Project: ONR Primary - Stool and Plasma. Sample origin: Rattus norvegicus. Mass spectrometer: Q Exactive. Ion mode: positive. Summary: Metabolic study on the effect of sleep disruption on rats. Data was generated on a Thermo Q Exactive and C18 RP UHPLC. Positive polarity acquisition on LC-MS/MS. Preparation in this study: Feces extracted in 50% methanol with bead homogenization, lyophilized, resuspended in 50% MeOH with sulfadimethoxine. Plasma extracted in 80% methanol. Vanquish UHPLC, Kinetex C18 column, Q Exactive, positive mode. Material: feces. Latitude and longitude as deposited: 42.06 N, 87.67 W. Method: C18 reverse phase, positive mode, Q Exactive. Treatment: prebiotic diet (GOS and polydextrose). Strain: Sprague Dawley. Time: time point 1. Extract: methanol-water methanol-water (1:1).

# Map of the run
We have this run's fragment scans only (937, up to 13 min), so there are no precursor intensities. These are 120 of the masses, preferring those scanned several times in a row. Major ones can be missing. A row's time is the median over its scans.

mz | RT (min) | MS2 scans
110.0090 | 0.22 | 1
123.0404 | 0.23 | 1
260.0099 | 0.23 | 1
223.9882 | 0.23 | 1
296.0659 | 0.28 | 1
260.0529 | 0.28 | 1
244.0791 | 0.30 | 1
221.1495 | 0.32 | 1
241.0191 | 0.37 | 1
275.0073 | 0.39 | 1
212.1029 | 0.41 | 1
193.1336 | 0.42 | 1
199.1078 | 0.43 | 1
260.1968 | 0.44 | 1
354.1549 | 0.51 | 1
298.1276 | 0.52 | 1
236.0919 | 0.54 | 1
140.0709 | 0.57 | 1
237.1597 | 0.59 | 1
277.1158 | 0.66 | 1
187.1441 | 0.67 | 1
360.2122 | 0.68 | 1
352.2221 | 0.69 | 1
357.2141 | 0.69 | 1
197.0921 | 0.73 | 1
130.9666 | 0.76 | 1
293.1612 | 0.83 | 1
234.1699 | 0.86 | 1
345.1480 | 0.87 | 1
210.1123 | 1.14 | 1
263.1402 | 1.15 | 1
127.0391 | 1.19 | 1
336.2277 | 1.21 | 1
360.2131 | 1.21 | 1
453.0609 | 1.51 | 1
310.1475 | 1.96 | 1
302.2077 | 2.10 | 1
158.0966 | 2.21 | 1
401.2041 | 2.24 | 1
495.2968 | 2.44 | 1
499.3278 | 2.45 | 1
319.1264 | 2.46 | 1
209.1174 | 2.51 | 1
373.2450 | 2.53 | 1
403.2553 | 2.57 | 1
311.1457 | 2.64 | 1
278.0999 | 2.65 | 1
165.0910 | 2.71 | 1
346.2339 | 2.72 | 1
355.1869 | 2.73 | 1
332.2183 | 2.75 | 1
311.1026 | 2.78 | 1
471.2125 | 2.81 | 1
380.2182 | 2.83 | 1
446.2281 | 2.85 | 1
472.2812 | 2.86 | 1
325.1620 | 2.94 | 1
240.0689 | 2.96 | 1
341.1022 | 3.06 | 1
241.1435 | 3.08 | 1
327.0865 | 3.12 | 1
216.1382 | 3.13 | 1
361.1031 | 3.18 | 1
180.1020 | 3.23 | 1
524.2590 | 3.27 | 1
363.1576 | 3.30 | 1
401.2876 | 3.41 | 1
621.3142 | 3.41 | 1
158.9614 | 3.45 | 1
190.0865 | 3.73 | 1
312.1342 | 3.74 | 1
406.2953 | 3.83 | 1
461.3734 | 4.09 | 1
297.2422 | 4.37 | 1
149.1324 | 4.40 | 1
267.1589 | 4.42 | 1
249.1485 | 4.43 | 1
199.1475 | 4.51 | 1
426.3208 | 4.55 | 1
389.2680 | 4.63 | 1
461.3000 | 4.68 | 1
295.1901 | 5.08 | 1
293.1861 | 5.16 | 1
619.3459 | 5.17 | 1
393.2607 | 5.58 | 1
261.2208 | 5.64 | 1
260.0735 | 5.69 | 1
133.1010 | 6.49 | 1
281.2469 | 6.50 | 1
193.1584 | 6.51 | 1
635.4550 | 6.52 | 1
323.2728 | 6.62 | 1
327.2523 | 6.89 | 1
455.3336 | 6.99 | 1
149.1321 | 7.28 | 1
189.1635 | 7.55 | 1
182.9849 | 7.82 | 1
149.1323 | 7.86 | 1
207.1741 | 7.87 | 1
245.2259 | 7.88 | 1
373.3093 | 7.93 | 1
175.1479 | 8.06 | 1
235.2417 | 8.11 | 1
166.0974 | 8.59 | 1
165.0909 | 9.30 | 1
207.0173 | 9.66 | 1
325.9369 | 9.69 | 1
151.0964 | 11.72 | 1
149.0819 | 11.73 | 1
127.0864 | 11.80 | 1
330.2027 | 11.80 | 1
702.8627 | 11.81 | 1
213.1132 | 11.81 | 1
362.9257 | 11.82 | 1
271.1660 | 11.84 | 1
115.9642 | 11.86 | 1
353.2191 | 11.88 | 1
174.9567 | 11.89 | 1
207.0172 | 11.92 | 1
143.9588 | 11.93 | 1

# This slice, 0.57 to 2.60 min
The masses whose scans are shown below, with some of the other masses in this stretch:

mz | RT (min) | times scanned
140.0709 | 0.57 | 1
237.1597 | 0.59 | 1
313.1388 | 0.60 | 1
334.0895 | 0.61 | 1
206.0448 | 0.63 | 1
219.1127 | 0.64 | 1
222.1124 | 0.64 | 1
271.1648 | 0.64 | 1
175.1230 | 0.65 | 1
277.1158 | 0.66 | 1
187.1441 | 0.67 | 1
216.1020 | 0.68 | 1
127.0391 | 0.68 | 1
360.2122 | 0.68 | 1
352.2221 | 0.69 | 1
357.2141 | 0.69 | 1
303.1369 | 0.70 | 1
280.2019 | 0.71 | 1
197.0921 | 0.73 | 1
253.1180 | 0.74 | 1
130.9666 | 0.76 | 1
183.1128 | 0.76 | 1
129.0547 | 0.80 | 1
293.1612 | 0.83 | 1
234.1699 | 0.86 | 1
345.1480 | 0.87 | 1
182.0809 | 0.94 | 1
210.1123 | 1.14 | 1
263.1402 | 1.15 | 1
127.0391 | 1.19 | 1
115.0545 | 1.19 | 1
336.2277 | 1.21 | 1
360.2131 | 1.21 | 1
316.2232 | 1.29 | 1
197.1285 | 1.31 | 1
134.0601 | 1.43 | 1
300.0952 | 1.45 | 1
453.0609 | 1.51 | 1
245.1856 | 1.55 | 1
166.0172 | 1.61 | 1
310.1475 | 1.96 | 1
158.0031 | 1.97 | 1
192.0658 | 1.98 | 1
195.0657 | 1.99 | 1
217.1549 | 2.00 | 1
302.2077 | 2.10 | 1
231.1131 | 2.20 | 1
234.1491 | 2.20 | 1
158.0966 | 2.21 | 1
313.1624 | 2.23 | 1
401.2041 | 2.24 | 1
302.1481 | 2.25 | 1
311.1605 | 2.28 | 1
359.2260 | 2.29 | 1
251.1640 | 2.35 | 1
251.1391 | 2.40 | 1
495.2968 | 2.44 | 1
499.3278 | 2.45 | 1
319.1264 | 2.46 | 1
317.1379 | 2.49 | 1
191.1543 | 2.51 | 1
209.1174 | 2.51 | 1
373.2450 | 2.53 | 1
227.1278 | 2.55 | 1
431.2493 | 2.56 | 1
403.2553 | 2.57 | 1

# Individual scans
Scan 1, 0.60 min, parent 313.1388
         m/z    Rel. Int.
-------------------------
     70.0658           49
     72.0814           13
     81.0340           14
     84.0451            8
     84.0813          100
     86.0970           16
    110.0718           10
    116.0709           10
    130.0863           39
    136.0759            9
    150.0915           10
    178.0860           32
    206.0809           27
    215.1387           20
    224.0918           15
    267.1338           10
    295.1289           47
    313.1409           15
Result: Tentative composition C14H21N2O6+. (p = 0.89).
Fragment ions:
  313.1409 = C14H21N2O6+ (precursor)
  295.1289 = C14H19N2O5+ (loss of H2O)
  267.1338 = C13H19N2O4+ (loss of CH2O2)
  224.0918 = C11H14NO4+ (loss of C3H7NO2)
  215.1387 = C10H19N2O3+ (loss of C4H2O3)
  206.0809 = C11H12NO3+
  178.0860 = C10H12NO2+
  150.0915 = C9H12NO+
  136.0759 = C8H10NO+
  130.0863 = C6H12NO2+
  116.0709 = C5H10NO2+
  86.0970 = C5H12N+
  84.0813 = C5H10N+
  84.0451 = C4H6NO+
  81.0340 = C5H5O+
  72.0814 = C4H10N+
  70.0658 = C4H8N+

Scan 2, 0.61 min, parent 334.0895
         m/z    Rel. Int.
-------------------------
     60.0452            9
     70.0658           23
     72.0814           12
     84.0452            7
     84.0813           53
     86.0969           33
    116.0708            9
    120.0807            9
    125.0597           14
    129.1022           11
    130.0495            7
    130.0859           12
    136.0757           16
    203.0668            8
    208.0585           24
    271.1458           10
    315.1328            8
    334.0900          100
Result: Fragments with one fitting formula: 130.0495 C5H8NO3+, 120.0807 C8H10N+, 116.0708 C5H10NO2+, 86.0969 C5H12N+, 84.0813 C5H10N+, 84.0452 C4H6NO+, 72.0814 C4H10N+, 70.0658 C4H8N+, 60.0452 C2H6NO+. Commonly read as 120.0807 (phenylalanine immonium), 86.0969 (leucine or isoleucine immonium), 84.0813 (lysine or pipecolate immonium), though other structures fit.

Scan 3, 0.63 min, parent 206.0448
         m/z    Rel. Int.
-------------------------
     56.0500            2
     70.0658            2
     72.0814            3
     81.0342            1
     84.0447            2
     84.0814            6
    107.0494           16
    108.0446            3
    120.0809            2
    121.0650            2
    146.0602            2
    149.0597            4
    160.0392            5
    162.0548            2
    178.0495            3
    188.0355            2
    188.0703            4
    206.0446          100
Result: C10H8NO4+; most likely C10H7NO4 as [M+H]+. No structure assigned. (p = 0.90).
Candidates for C10H7NO4 [M+H]+, with the chance of each:
  0.06 xanthurenic acid, O=C(O)c1cc(O)c2cccc(O)c2n1
  0.04 6-hydroxykynurenic acid, O=C(O)c1cc(=O)c2cc(O)ccc2[nH]1
  0.90 other
Fragment ions:
  206.0446 = C10H8NO4+ (precursor)
  188.0355 = C10H6NO3+ (loss of H2O)
  178.0495 = C9H8NO3+ (loss of CO)
  162.0548 = C9H8NO2+ (loss of CO2)
  160.0392 = C9H6NO2+ (loss of CH2O2)
  108.0446 = C6H6NO+ (loss of C4H2O3)
  107.0494 = C7H7O+ (loss of C3HNO3)
  81.0342 = C5H5O+

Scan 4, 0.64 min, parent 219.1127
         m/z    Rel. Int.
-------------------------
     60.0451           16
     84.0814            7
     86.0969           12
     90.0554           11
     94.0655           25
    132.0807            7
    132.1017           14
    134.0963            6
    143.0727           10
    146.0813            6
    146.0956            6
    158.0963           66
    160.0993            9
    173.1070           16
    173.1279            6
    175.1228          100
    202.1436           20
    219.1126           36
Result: C12H15N2O2+; most likely C12H14N2O2 as [M+H]+. No structure assigned. (p = 0.76).
Fragment ions:
  219.1126 = C12H15N2O2+ (precursor)
  175.1228 = C11H15N2+ (loss of CO2)
  173.1070 = C11H13N2+ (loss of CH2O2)
  158.0963 = C11H12N+ (loss of CH3NO2)
  143.0727 = C10H9N+•
  134.0963 = C9H12N+ (loss of C3H3NO2)
  132.0807 = C9H10N+ (loss of C3H5NO2)
  94.0655 = C6H8N+
  90.0554 = C3H8NO2+
  84.0814 = C5H10N+
  60.0451 = C2H6NO+

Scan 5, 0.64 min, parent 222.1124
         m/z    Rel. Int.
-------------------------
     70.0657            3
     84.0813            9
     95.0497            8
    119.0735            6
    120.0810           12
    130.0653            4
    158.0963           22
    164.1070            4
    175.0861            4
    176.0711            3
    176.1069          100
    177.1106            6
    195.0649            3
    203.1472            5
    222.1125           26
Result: Ion formula C12H16NO3+; adduct and structure open. (p = 1.00).
Fragment ions:
  222.1125 = C12H16NO3+ (precursor)
  176.1069 = C11H14NO+ (loss of CH2O2)
  164.1070 = C10H14NO+ (loss of C2H2O2)
  158.0963 = C11H12N+ (loss of CH2O2 + H2O)
  120.0810 = C8H10N+
  95.0497 = C6H7O+
  84.0813 = C5H10N+

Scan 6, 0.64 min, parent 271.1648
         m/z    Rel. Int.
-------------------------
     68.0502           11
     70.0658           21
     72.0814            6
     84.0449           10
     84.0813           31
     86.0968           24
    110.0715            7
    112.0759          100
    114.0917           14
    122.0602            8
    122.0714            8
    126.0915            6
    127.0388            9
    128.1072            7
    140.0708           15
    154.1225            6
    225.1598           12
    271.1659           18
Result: C13H23N2O4+; most likely C13H22N2O4 as [M+H]+. No structure assigned. (p = 0.95).
Fragment ions:
  271.1659 = C13H23N2O4+ (precursor)
  225.1598 = C12H21N2O2+ (loss of CH2O2)
  154.1225 = C9H16NO+
  140.0708 = C7H10NO2+
  128.1072 = C7H14NO+
  127.0388 = C6H7O3+
  126.0915 = C7H12NO+
  122.0602 = C7H8NO+
  114.0917 = C6H12NO+
  112.0759 = C6H10NO+
  86.0968 = C5H12N+
  84.0813 = C5H10N+
  84.0449 = C4H6NO+
  72.0814 = C4H10N+
  70.0658 = C4H8N+
  68.0502 = C4H6N+

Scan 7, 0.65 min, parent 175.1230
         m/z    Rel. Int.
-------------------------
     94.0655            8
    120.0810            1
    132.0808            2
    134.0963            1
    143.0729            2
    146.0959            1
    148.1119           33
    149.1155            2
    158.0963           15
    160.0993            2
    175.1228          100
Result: Ion formula C11H15N2+; adduct and structure open. (p = 0.97).
Fragment ions:
  175.1228 = C11H15N2+ (precursor)
  158.0963 = C11H12N+ (loss of NH3)
  148.1119 = C10H14N+ (loss of HCN)
  134.0963 = C9H12N+ (loss of C2H3N)
  132.0808 = C9H10N+ (loss of C2H5N)
  120.0810 = C8H10N+ (loss of C3H5N)
  94.0655 = C6H8N+ (loss of C5H7N)

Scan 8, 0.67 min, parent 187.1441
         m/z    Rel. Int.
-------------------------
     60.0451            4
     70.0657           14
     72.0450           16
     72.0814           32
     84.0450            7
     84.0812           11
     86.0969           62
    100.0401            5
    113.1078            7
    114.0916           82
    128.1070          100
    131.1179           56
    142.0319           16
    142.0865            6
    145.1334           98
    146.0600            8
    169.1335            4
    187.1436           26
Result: Ion formula C9H19N2O2+; adduct and structure open. May be an in-source fragment. (p = 1.00).
Fragment ions:
  187.1436 = C9H19N2O2+ (precursor)
  169.1335 = C9H17N2O+ (loss of H2O)
  145.1334 = C7H17N2O+ (loss of C2H2O)
  142.0865 = C7H12NO2+ (loss of C2H7N)
  131.1179 = C6H15N2O+ (loss of C3H4O)
  128.1070 = C7H14NO+ (loss of C2H5NO)
  114.0916 = C6H12NO+ (loss of C3H7NO)
  113.1078 = C6H13N2+ (loss of C3H6O2)
  100.0401 = C4H6NO2+ (loss of C5H13N)
  86.0969 = C5H12N+
  84.0812 = C5H10N+
  84.0450 = C4H6NO+
  72.0814 = C4H10N+
  72.0450 = C3H6NO+
  70.0657 = C4H8N+
  60.0451 = C2H6NO+

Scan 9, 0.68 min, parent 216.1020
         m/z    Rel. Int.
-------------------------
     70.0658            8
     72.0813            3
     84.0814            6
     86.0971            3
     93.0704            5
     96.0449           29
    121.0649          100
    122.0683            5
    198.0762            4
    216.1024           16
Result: Ion formula C13H14NO2+; adduct and structure open. (p = 1.00).
Fragment ions:
  216.1024 = C13H14NO2+ (precursor)
  121.0649 = C8H9O+ (loss of C5H5NO)
  96.0449 = C5H6NO+
  93.0704 = C7H9+
  84.0814 = C5H10N+
  70.0658 = C4H8N+

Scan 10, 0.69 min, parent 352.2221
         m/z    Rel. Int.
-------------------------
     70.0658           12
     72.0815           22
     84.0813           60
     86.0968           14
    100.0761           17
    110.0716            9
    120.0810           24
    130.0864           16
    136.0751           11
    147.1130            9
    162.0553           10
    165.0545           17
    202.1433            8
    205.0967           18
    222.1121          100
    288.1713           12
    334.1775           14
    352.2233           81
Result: C18H30N3O4+; most likely C18H29N3O4 as [M+H]+. No structure assigned. (p = 0.93).
Candidates for C18H29N3O4 [M+H]+, with the chance of each:
  0.15 CC(=O)NCCCCNCCCNC(=O)CCc1ccc(O)c(O)c1 (in silico)
  0.06 CC(=O)NCCCNCCCCNC(=O)CCc1ccc(O)c(O)c1 (in silico)
  0.79 other
Fragment ions:
  352.2233 = C18H30N3O4+ (precursor)
  288.1713 = C16H22N3O2+
  222.1121 = C12H16NO3+
  205.0967 = C11H13N2O2+
  202.1433 = C10H20NO3+
  165.0545 = C9H9O3+
  162.0553 = C9H8NO2+
  147.1130 = C6H15N2O2+
  136.0751 = C8H10NO+
  130.0864 = C6H12NO2+
  120.0810 = C8H10N+
  110.0716 = C5H8N3+
  100.0761 = C5H10NO+
  86.0968 = C5H12N+
  84.0813 = C5H10N+
  72.0815 = C4H10N+
  70.0658 = C4H8N+

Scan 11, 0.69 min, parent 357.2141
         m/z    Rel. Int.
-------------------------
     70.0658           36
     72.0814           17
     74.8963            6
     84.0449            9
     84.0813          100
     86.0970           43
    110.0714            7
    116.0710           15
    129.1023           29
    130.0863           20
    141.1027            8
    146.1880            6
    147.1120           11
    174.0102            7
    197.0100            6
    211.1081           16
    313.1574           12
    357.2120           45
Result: C16H29N4O5+; most likely C16H28N4O5 as [M+H]+. No structure assigned. (p = 0.93).
Candidates for C16H28N4O5 [M+H]+, with the chance of each:
  0.22 PyroGlu-Val-Lys, CC(C)C(NC(=O)C1CCC(=O)N1)C(=O)NC(CCCCN)C(=O)O
  0.78 other
Fragment ions:
  357.2120 = C16H29N4O5+ (precursor)
  211.1081 = C10H15N2O3+
  141.1027 = C7H13N2O+
  130.0863 = C6H12NO2+
  129.1023 = C6H13N2O+
  116.0710 = C5H10NO2+
  110.0714 = C5H8N3+
  86.0970 = C5H12N+
  84.0813 = C5H10N+
  84.0449 = C4H6NO+
  72.0814 = C4H10N+
  70.0658 = C4H8N+

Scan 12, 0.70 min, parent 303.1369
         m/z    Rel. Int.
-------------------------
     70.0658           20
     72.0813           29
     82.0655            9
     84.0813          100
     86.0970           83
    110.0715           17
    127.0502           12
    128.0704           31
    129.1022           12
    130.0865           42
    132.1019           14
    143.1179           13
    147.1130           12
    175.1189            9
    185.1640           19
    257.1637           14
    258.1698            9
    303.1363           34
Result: Fragments with one fitting formula: 147.1130 C6H15N2O2+, 130.0865 C6H12NO2+, 127.0502 C5H7N2O2+, 110.0715 C5H8N3+, 86.0970 C5H12N+, 84.0813 C5H10N+, 82.0655 C5H8N+, 72.0813 C4H10N+, 70.0658 C4H8N+. Commonly read as 110.0715 (histidine immonium), 86.0970 (leucine or isoleucine immonium), 84.0813 (lysine or pipecolate immonium), though other structures fit. Formula candidates: C13H23N2O4S+, score 0.43.

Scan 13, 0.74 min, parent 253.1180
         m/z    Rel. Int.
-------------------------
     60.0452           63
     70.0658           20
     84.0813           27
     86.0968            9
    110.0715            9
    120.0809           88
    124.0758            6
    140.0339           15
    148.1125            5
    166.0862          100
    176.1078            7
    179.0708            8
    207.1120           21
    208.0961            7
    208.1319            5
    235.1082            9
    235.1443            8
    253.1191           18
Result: Level 3: C12H16N2O4 | [M+H]+ | Ser-phe or isomer | NC(CO)C(=O)NC(Cc1ccccc1)C(=O)O.
Fragment ions:
  253.1191 = C12H17N2O4+ (precursor)
  235.1082 = C12H15N2O3+ (loss of H2O)
  166.0862 = C9H12NO2+ (loss of C3H5NO2)
  120.0809 = C8H10N+
  86.0968 = C5H12N+
  84.0813 = C5H10N+
  70.0658 = C4H8N+
  60.0452 = C2H6NO+

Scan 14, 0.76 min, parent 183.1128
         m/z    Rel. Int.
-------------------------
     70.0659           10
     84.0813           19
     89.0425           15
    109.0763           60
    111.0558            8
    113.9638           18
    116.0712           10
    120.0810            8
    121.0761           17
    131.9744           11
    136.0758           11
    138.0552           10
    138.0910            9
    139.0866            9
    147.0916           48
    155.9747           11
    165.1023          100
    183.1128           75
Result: Ion formula C9H15N2O2+; adduct and structure open. (p = 0.97).
Fragment ions:
  183.1128 = C9H15N2O2+ (precursor)
  165.1023 = C9H13N2O+ (loss of H2O)
  147.0916 = C9H11N2+ (loss of 2 H2O)
  139.0866 = C7H11N2O+ (loss of C2H4O)
  138.0910 = C8H12NO+ (loss of CH3NO)
  138.0552 = C7H8NO2+ (loss of C2H7N)
  136.0758 = C8H10NO+ (loss of CH5NO)
  121.0761 = C7H9N2+ (loss of C2H6O2)
  120.0810 = C8H10N+ (loss of CH5NO2)
  116.0712 = C5H10NO2+ (loss of C4H5N)
  111.0558 = C5H7N2O+ (loss of C4H8O)
  109.0763 = C6H9N2+ (loss of C3H6O2)
  84.0813 = C5H10N+ (loss of C4H5NO2)
  70.0659 = C4H8N+

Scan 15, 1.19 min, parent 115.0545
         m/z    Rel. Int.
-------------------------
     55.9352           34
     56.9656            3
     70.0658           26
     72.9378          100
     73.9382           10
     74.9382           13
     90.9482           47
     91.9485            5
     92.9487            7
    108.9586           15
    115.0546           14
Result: Likely inorganic or metal-containing ion. (p = 0.80)

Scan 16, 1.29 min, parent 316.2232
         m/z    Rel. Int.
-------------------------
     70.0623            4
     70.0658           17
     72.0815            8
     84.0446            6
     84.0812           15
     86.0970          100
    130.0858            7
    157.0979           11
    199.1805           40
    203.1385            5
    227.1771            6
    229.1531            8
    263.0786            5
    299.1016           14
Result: C15H30N3O4+; most likely C15H29N3O4 as [M+H]+. No structure assigned. This scan alone may not settle the call. (p = 0.87).
Fragment ions:
  203.1385 = C9H19N2O3+
  199.1805 = C11H23N2O+
  157.0979 = C7H13N2O2+
  130.0858 = C6H12NO2+
  86.0970 = C5H12N+
  84.0812 = C5H10N+
  84.0446 = C4H6NO+
  72.0815 = C4H10N+
  70.0658 = C4H8N+

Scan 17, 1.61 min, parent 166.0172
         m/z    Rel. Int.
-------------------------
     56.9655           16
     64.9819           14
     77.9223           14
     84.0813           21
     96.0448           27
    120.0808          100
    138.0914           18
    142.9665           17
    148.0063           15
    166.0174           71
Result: Mass differences fit H2O to 148.0063.

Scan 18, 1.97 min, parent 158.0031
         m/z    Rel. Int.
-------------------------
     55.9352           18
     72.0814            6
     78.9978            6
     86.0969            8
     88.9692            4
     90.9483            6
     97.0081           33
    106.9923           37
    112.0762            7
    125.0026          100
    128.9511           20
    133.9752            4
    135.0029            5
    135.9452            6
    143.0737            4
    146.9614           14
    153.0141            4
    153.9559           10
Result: Unassigned.

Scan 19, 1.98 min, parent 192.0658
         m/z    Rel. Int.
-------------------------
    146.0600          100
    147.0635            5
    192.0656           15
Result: C10H10NO3+; most likely C10H9NO3 as [M+H]+. No structure assigned. (p = 0.77).
Candidates for C10H9NO3 [M+H]+, with the chance of each:
  0.32 5-hydroxyindole-3-acetic acid, O=C(O)Cc1c[nH]c2ccc(O)cc12
  0.03 5-oxo-4,6-dihydro-1H-quinoline-2-carboxylic acid, O=C(O)C1=CCC2=C(C=CCC2=O)N1
  0.65 other
Fragment ions:
  192.0656 = C10H10NO3+ (precursor)
  146.0600 = C9H8NO+ (loss of CH2O2)

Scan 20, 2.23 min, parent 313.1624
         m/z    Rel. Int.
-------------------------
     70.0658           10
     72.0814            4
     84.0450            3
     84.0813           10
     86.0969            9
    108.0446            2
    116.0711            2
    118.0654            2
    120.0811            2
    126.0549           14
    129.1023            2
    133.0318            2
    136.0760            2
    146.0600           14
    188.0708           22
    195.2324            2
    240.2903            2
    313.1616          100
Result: Fragments with one fitting formula: 136.0760 C8H10NO+, 120.0811 C8H10N+, 118.0654 C8H8N+, 116.0711 C5H10NO2+, 108.0446 C6H6NO+, 86.0969 C5H12N+, 84.0813 C5H10N+, 84.0450 C4H6NO+, 72.0814 C4H10N+, 70.0658 C4H8N+. Commonly read as 86.0969 (leucine or isoleucine immonium), 84.0813 (lysine or pipecolate immonium), 70.0658 (proline immonium), though other structures fit.

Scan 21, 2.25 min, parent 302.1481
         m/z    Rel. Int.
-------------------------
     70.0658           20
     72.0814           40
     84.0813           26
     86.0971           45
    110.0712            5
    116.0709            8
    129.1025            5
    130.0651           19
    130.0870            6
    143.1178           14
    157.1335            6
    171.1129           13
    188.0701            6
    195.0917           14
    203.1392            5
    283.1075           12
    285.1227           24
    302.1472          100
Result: Mass differences fit NH3 to 285.1227. Formula candidates: C16H20N3O3+, score 0.72. Top candidate: [M+H]+ of C16H19N3O3. Assuming C16H20N3O3+: assigned product ions: 285.1227 C16H17N2O3+, 195.0917 C13H11N2+, 188.0701 C11H10NO2+, 171.1129 C8H15N2O2+, 143.1178 C7H15N2O+, 130.0870 C6H12NO2+, 130.0651 C9H8N+, 129.1025 C6H13N2O+, 116.0709 C5H10NO2+, 110.0712 C5H8N3+, 86.0971 C5H12N+, 84.0813 C5H10N+, 72.0814 C4H10N+, 70.0658 C4H8N+.

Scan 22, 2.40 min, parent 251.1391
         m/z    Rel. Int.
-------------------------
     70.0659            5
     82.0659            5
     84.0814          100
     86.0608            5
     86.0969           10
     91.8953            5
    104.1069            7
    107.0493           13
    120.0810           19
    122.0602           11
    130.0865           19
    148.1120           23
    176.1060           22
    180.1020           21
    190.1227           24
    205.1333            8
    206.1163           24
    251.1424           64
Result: Formula candidates: C13H19N2O3+, score 0.87. Top candidate: [M+H]+ of C13H18N2O3. Assuming C13H19N2O3+: assigned product ions: 205.1333 C12H17N2O+, 190.1227 C12H16NO+, 180.1020 C10H14NO2+, 148.1120 C10H14N+, 130.0865 C6H12NO2+, 122.0602 C7H8NO+, 120.0810 C8H10N+, 107.0493 C7H7O+, 104.1069 C5H14NO+, 86.0969 C5H12N+, 86.0608 C4H8NO+, 84.0814 C5H10N+, 82.0659 C5H8N+, 70.0659 C4H8N+.

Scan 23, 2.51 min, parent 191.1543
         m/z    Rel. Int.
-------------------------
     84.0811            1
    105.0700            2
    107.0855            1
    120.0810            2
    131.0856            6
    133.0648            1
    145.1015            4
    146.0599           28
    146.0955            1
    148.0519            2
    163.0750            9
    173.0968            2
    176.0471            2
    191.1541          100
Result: Tentative composition C12H19N2+. This ion alone may not settle the call.

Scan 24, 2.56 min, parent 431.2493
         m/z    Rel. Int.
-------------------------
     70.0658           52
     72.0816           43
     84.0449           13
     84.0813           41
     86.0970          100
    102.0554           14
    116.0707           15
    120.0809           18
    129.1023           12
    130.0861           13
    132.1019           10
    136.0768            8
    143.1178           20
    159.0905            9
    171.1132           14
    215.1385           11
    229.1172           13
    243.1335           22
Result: Tentatively CCC(C)C(N)C(=O)NC(C)C(=O)NC(C(=O)NC(CCC(=O)O)C(=O)O)C(C)C or a related isomer (C19H34N4O7, [M+H]+). (p = 0.51).
Fragment ions:
  243.1335 = C11H19N2O4+
  215.1385 = C10H19N2O3+
  171.1132 = C8H15N2O2+
  143.1178 = C7H15N2O+
  136.0768 = C8H10NO+
  132.1019 = C6H14NO2+
  130.0861 = C6H12NO2+
  129.1023 = C6H13N2O+
  120.0809 = C8H10N+
  116.0707 = C5H10NO2+
  102.0554 = C4H8NO2+
  86.0970 = C5H12N+
  84.0813 = C5H10N+
  84.0449 = C4H6NO+
  72.0816 = C4H10N+
  70.0658 = C4H8N+

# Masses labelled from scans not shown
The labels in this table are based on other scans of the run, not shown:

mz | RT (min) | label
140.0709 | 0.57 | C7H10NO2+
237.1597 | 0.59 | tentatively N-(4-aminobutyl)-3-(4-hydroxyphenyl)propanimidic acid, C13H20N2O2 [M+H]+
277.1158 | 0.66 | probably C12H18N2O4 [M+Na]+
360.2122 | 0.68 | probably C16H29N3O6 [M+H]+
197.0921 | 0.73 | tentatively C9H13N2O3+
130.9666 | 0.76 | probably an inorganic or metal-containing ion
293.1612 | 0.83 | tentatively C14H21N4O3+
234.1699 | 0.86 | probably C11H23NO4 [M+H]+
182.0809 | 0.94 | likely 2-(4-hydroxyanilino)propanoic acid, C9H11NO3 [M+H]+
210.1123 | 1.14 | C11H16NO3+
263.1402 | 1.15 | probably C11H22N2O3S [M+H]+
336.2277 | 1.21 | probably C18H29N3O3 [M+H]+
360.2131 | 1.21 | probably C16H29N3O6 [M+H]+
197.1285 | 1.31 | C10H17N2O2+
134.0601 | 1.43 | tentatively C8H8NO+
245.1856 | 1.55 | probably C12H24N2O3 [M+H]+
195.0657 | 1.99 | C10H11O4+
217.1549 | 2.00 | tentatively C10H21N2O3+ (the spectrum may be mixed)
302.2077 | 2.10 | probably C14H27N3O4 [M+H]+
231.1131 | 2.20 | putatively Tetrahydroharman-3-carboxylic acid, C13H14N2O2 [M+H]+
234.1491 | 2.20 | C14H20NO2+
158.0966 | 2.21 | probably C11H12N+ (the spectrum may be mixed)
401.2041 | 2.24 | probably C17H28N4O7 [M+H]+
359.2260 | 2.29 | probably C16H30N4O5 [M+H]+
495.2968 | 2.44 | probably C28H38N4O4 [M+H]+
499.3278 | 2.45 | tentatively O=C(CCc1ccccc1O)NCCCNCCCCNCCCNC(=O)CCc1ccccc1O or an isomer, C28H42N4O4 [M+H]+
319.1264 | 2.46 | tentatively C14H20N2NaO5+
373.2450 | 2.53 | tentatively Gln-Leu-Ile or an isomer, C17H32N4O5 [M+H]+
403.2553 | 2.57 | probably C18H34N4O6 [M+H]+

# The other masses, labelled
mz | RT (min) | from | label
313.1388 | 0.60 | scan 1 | tentatively C14H21N2O6+
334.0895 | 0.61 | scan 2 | not assigned
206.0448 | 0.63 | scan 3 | probably C10H7NO4 [M+H]+
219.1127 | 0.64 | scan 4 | probably C12H14N2O2 [M+H]+
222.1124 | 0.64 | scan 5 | C12H16NO3+
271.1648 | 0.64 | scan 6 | probably C13H22N2O4 [M+H]+
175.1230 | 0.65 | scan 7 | C11H15N2+
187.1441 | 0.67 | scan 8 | C9H19N2O2+
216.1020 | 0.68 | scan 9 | C13H14NO2+
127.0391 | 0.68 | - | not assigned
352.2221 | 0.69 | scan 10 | probably C18H29N3O4 [M+H]+
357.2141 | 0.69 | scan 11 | probably C16H28N4O5 [M+H]+
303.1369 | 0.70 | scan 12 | not assigned
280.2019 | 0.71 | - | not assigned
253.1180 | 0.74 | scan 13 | tentatively Ser-phe or an isomer, C12H16N2O4 [M+H]+
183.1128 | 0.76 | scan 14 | C9H15N2O2+
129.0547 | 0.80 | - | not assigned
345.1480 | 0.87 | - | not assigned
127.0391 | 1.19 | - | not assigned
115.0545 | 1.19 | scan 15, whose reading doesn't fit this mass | not assigned
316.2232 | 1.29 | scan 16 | probably C15H29N3O4 [M+H]+
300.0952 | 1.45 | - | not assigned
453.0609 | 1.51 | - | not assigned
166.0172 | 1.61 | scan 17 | not assigned
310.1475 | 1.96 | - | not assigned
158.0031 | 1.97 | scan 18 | not assigned
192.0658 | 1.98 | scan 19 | probably C10H9NO3 [M+H]+
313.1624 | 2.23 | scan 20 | not assigned
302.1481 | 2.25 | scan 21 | not assigned
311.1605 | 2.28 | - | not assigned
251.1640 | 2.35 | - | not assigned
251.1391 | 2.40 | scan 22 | not assigned
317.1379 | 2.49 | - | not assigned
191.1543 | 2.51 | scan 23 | tentatively C12H19N2+
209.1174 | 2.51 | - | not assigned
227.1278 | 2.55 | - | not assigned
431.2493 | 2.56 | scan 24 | tentatively CCC(C)C(N)C(=O)NC(C)C(=O)NC(C(=O)NC(CCC(=O)O)C(=O)O)C(C)C or an isomer, C19H34N4O7 [M+H]+